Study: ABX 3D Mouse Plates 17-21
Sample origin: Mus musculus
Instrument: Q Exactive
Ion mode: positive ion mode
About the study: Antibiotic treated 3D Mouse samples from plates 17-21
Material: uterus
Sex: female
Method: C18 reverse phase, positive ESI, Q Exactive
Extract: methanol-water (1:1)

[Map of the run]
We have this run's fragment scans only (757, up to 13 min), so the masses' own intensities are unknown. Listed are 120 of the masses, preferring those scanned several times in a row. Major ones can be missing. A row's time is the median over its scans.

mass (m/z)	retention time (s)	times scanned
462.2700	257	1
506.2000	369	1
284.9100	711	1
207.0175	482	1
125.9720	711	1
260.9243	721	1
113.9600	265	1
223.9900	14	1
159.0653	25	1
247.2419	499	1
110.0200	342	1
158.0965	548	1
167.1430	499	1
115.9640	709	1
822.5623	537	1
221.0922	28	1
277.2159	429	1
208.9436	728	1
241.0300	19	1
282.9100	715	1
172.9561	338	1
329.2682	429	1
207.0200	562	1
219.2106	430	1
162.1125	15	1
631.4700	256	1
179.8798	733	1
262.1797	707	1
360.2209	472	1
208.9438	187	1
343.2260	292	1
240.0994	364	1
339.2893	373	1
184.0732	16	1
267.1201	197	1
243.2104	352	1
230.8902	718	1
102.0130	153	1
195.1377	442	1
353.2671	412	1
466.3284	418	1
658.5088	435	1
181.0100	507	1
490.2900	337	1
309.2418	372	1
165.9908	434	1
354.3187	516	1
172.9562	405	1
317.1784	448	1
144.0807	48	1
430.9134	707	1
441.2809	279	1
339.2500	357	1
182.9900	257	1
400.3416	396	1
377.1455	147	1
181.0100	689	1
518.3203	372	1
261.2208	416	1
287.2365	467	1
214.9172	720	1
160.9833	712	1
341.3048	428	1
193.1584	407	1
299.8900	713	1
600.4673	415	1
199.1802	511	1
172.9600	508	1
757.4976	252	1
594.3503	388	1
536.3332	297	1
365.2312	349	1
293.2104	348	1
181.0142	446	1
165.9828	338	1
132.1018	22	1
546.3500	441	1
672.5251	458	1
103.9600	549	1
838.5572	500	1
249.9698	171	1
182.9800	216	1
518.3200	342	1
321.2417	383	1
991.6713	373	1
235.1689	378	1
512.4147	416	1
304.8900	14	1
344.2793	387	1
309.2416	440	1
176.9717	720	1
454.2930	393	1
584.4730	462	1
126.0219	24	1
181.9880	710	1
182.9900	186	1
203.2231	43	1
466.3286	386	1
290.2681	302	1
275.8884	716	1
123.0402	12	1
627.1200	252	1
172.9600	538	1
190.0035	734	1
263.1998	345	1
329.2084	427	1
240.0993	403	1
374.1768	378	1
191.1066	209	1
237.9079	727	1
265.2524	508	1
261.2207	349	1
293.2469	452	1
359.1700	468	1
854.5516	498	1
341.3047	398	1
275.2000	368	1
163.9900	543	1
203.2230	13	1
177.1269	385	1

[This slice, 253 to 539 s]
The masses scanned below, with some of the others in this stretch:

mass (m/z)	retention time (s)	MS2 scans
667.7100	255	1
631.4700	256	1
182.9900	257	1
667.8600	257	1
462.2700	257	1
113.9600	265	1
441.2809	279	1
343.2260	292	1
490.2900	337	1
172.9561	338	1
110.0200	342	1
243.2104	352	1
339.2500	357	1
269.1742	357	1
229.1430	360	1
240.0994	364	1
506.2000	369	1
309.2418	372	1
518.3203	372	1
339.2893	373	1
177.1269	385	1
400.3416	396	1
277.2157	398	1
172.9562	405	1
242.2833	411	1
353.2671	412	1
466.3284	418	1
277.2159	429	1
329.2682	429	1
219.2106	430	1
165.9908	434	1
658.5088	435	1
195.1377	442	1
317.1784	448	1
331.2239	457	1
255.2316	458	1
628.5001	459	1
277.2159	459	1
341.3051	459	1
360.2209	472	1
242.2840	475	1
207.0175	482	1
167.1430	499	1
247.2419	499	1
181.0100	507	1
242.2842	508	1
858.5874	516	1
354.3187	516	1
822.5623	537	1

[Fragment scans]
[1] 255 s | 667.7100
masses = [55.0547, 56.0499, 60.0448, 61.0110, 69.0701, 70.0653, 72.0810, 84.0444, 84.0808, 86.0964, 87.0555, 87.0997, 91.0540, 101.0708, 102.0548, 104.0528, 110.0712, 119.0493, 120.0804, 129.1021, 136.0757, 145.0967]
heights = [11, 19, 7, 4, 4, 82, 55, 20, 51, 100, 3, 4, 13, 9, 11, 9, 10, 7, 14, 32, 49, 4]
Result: By mass alone: 136.0757 C8H10NO+, 129.1021 C6H13N2O+, 120.0804 C8H10N+, 110.0712 C5H8N3+, 102.0548 C4H8NO2+, 101.0708 C4H9N2O+, 91.0540 C7H7+, 86.0964 C5H12N+, 84.0808 C5H10N+, 84.0444 C4H6NO+, 72.0810 C4H10N+, 70.0653 C4H8N+, 60.0448 C2H6NO+, 56.0499 C3H6N+, 55.0547 C4H7+. No formula scored well. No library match.

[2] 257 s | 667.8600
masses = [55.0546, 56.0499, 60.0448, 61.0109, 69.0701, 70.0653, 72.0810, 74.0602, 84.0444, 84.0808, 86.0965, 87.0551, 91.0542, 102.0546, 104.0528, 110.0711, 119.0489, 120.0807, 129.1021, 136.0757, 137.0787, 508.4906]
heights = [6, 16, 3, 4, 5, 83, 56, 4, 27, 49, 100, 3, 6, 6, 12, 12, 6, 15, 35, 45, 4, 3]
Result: By mass alone: 136.0757 C8H10NO+, 129.1021 C6H13N2O+, 120.0807 C8H10N+, 110.0711 C5H8N3+, 102.0546 C4H8NO2+, 91.0542 C7H7+, 86.0965 C5H12N+, 84.0808 C5H10N+, 84.0444 C4H6NO+, 72.0810 C4H10N+, 70.0653 C4H8N+, 69.0701 C5H9+, 56.0499 C3H6N+, 55.0546 C4H7+. No formula scored well. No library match.

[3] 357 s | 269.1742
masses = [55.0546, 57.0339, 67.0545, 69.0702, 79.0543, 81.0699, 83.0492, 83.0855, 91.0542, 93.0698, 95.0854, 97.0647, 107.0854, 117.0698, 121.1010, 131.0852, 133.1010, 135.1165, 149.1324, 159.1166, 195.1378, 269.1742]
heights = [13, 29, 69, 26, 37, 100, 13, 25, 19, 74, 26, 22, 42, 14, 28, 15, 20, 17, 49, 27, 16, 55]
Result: Ion formula C15H25O4+; adduct and structure open. (p = 1.00).
Peak formulas, by exact mass:
55.0546 = C4H7+
57.0339 = C3H5O+
67.0545 = C5H7+
69.0702 = C5H9+
79.0543 = C6H7+
81.0699 = C6H9+
83.0492 = C5H7O+
83.0855 = C6H11+
91.0542 = C7H7+
93.0698 = C7H9+
95.0854 = C7H11+
97.0647 = C6H9O+
107.0854 = C8H11+
117.0698 = C9H9+
121.1010 = C9H13+
131.0852 = C10H11+
133.1010 = C10H13+
135.1165 = C10H15+
149.1324 = C11H17+
159.1166 = C12H15+
195.1378 = C12H19O2+ loss of C3H6O2
269.1742 = precursor

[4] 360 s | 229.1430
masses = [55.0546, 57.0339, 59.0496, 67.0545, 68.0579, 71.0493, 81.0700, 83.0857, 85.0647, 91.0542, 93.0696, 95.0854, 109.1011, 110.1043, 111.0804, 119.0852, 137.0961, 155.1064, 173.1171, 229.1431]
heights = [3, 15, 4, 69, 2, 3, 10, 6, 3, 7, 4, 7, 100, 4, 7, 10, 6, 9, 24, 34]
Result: C12H21O4+; most likely C12H20O4 as [M+H]+. No structure assigned. (p = 0.96).
Peak formulas, by exact mass:
57.0339 = C3H5O+
59.0496 = C3H7O+
67.0545 = C5H7+
81.0700 = C6H9+
83.0857 = C6H11+
91.0542 = C7H7+
95.0854 = C7H11+
109.1011 = C8H13+
111.0804 = C7H11O+
119.0852 = C9H11+
137.0961 = C9H13O+ loss of C3H8O3
155.1064 = C9H15O2+ loss of C3H6O2
173.1171 = C9H17O3+ loss of C3H4O
229.1431 = precursor

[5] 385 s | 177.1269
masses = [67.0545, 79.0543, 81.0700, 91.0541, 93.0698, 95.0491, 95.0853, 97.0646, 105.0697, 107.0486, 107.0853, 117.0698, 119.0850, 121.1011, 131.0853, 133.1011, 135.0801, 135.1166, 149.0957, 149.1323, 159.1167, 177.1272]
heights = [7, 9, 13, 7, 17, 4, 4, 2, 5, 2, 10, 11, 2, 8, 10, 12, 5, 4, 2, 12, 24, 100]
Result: Ion formula C12H17O+; adduct and structure open. (p = 1.00).
Peak formulas, by exact mass:
67.0545 = C5H7+
79.0543 = C6H7+ loss of C6H10O
81.0700 = C6H9+ loss of C6H8O
91.0541 = C7H7+ loss of C5H10O
93.0698 = C7H9+ loss of C5H8O
95.0491 = C6H7O+ loss of C6H10
95.0853 = C7H11+ loss of C5H6O
97.0646 = C6H9O+ loss of C6H8
105.0697 = C8H9+ loss of C4H8O
107.0486 = C7H7O+ loss of C5H10
107.0853 = C8H11+ loss of C4H6O
117.0698 = C9H9+ loss of C3H8O
119.0850 = C9H11+ loss of C3H6O
121.1011 = C9H13+ loss of C3H4O
131.0853 = C10H11+ loss of C2H6O
133.1011 = C10H13+ loss of C2H4O
135.0801 = C9H11O+ loss of C3H6
135.1166 = C10H15+ loss of C2H2O
149.0957 = C10H13O+ loss of C2H4
149.1323 = C11H17+ loss of CO
159.1167 = C12H15+ loss of H2O
177.1272 = precursor

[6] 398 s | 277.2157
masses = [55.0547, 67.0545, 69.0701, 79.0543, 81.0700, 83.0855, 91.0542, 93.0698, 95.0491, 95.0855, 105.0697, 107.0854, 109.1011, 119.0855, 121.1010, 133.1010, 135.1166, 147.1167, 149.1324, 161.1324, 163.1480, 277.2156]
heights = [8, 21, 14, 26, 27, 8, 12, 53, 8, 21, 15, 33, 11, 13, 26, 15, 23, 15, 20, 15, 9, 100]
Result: Ion formula C18H29O2+; adduct and structure open. (p = 1.00).
Peak formulas, by exact mass:
55.0547 = C4H7+
67.0545 = C5H7+
69.0701 = C5H9+
79.0543 = C6H7+
81.0700 = C6H9+
83.0855 = C6H11+
91.0542 = C7H7+
93.0698 = C7H9+
95.0491 = C6H7O+
95.0855 = C7H11+
105.0697 = C8H9+
107.0854 = C8H11+
109.1011 = C8H13+
119.0855 = C9H11+
121.1010 = C9H13+
133.1010 = C10H13+
135.1166 = C10H15+
147.1167 = C11H15+
149.1324 = C11H17+
161.1324 = C12H17+
163.1480 = C12H19+
277.2156 = precursor

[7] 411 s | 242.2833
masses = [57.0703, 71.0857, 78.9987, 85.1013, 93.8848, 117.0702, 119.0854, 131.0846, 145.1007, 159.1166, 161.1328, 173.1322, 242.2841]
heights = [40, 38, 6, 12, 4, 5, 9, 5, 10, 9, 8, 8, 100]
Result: Ion formula C16H36N+; adduct and structure open. (p = 1.00). Class: Organonitrogen compounds.
Peak formulas, by exact mass:
57.0703 = C4H9+
71.0857 = C5H11+
85.1013 = C6H13+
242.2841 = precursor

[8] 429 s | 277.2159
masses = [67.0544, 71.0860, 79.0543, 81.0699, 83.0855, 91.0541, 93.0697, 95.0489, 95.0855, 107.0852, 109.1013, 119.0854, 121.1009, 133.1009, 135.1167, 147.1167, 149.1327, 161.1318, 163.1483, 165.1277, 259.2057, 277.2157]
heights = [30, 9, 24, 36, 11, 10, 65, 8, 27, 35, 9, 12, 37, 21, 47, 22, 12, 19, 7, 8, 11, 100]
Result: Ion formula C18H29O2+; adduct and structure open. (p = 1.00).
Peak formulas, by exact mass:
67.0544 = C5H7+
71.0860 = C5H11+
79.0543 = C6H7+
81.0699 = C6H9+
83.0855 = C6H11+
91.0541 = C7H7+
93.0697 = C7H9+
95.0489 = C6H7O+
95.0855 = C7H11+
107.0852 = C8H11+
109.1013 = C8H13+
119.0854 = C9H11+
121.1009 = C9H13+
133.1009 = C10H13+
135.1167 = C10H15+
147.1167 = C11H15+
149.1327 = C11H17+
161.1318 = C12H17+
163.1483 = C12H19+
165.1277 = C11H17O+
259.2057 = C18H27O+ loss of H2O
277.2157 = precursor

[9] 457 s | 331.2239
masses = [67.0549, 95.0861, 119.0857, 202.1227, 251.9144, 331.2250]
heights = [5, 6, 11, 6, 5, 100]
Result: A weak lead: FA 18:3;O methyl ester, C19H32O3, [M+Na]+. This ion alone may not settle the call. (p = 0.59).
Peak formulas, by exact mass:
67.0549 = C5H7+
95.0861 = C7H11+
119.0857 = C9H11+
331.2250 = precursor

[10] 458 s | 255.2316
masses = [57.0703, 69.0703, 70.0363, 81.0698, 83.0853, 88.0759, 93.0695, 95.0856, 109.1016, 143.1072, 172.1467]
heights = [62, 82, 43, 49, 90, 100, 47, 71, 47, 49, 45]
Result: Ion formula C16H31O2+; adduct and structure open. (p = 0.99). Class: Fatty Acyls.
Peak formulas, by exact mass:
57.0703 = C4H9+
69.0703 = C5H9+
81.0698 = C6H9+
83.0853 = C6H11+
93.0695 = C7H9+
95.0856 = C7H11+
109.1016 = C8H13+
143.1072 = C8H15O2+

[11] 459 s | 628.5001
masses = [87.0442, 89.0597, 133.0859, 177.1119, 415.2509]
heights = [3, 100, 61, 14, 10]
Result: [M+NH4]+ of C32H66O10; a weak lead is CCCCCCCCCCCCCCOCCOCCOCCOCCOCCOCCOCCOCCOCCO or something close to it. (p = 0.66). Class: Organooxygen compounds.
Peak formulas, by exact mass:
89.0597 = C4H9O2+
133.0859 = C6H13O3+
177.1119 = C8H17O4+

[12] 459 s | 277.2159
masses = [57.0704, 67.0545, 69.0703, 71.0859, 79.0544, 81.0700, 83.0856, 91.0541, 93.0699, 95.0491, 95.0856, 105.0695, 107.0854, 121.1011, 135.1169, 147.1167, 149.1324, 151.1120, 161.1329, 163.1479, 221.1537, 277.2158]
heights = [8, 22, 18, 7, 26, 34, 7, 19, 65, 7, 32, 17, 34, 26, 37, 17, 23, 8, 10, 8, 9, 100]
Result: Ion formula C18H29O2+; adduct and structure open. (p = 1.00).
Peak formulas, by exact mass:
57.0704 = C4H9+
67.0545 = C5H7+
69.0703 = C5H9+
71.0859 = C5H11+
79.0544 = C6H7+
81.0700 = C6H9+
83.0856 = C6H11+
91.0541 = C7H7+
93.0699 = C7H9+
95.0491 = C6H7O+
95.0856 = C7H11+
105.0695 = C8H9+
107.0854 = C8H11+
121.1011 = C9H13+
135.1169 = C10H15+
147.1167 = C11H15+
149.1324 = C11H17+
151.1120 = C10H15O+
161.1329 = C12H17+
163.1479 = C12H19+
221.1537 = C14H21O2+ loss of C4H8
277.2158 = precursor

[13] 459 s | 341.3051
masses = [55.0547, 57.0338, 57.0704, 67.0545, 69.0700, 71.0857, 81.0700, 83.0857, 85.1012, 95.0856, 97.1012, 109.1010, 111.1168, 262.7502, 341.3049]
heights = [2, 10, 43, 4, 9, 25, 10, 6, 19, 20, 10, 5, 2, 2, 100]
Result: Ion formula C21H41O3+; adduct and structure open. (p = 1.00). Class: Glycerolipids.
Peak formulas, by exact mass:
55.0547 = C4H7+
57.0338 = C3H5O+
57.0704 = C4H9+
67.0545 = C5H7+
69.0700 = C5H9+
71.0857 = C5H11+
81.0700 = C6H9+
83.0857 = C6H11+
85.1012 = C6H13+
95.0856 = C7H11+
97.1012 = C7H13+
109.1010 = C8H13+
111.1168 = C8H15+
341.3049 = precursor

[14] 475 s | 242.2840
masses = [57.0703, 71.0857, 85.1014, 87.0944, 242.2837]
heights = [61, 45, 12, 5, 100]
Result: Ion formula C16H36N+; adduct and structure open. (p = 1.00). Class: Organonitrogen compounds.
Peak formulas, by exact mass:
57.0703 = C4H9+
71.0857 = C5H11+
85.1014 = C6H13+
242.2837 = precursor

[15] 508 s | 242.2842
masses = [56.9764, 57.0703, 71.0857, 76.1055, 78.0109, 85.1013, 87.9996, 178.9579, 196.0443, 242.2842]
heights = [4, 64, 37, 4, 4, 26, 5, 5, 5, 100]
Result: Ion formula C16H36N+; adduct and structure open. (p = 1.00). Class: Organonitrogen compounds.
Peak formulas, by exact mass:
57.0703 = C4H9+
71.0857 = C5H11+
85.1013 = C6H13+
242.2842 = precursor

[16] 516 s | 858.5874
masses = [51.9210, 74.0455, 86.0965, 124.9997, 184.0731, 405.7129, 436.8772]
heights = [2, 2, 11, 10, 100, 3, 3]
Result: Tentative composition C46H85NO11P+. (p = 0.80). Class: Glycerophospholipids.
Peak formulas, by exact mass:
86.0965 = C5H12N+
124.9997 = C2H6O4P+
184.0731 = C5H15NO4P+

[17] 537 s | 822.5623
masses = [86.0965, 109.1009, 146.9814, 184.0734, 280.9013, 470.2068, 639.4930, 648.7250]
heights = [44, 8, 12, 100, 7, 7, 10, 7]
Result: By mass alone: 109.1009 C8H13+, 86.0965 C5H12N+. No formula scored well. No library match.

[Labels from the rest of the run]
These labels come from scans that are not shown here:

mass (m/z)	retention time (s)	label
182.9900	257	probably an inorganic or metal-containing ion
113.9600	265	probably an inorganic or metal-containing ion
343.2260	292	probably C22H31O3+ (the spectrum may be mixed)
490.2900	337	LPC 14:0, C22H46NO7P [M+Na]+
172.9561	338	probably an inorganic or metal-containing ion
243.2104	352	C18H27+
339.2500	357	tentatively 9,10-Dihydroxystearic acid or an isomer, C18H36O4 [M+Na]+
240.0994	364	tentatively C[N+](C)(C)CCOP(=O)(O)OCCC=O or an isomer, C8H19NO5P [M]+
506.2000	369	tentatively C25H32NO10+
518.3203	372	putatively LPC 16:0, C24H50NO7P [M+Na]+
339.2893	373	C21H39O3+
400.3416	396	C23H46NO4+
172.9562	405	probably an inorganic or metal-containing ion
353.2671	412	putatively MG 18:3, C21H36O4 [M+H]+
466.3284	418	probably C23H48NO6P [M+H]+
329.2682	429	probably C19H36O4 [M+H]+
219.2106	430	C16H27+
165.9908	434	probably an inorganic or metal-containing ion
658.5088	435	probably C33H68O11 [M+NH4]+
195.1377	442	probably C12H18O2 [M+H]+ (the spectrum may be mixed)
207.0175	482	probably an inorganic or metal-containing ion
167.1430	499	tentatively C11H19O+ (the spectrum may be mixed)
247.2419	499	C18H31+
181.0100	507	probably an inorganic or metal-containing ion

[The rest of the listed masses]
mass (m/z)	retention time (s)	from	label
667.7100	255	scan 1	no label
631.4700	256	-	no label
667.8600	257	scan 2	no label
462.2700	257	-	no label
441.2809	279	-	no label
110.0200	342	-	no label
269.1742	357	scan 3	C15H25O4+
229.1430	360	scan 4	probably C12H20O4 [M+H]+
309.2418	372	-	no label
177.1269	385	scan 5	C12H17O+
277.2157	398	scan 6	C18H29O2+
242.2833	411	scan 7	C16H36N+
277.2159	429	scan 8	C18H29O2+
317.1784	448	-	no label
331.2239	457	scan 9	tentatively FA 18:3;O methyl ester, C19H32O3 [M+Na]+
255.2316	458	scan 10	C16H31O2+
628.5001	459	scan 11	tentatively CCCCCCCCCCCCCCOCCOCCOCCOCCOCCOCCOCCOCCOCCO or an isomer, C32H66O10 [M+NH4]+, usually a lab contaminant
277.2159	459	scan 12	C18H29O2+
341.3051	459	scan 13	C21H41O3+
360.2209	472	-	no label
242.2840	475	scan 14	C16H36N+
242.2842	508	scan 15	C16H36N+
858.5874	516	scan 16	tentatively C46H85NO11P+
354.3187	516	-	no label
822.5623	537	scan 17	no label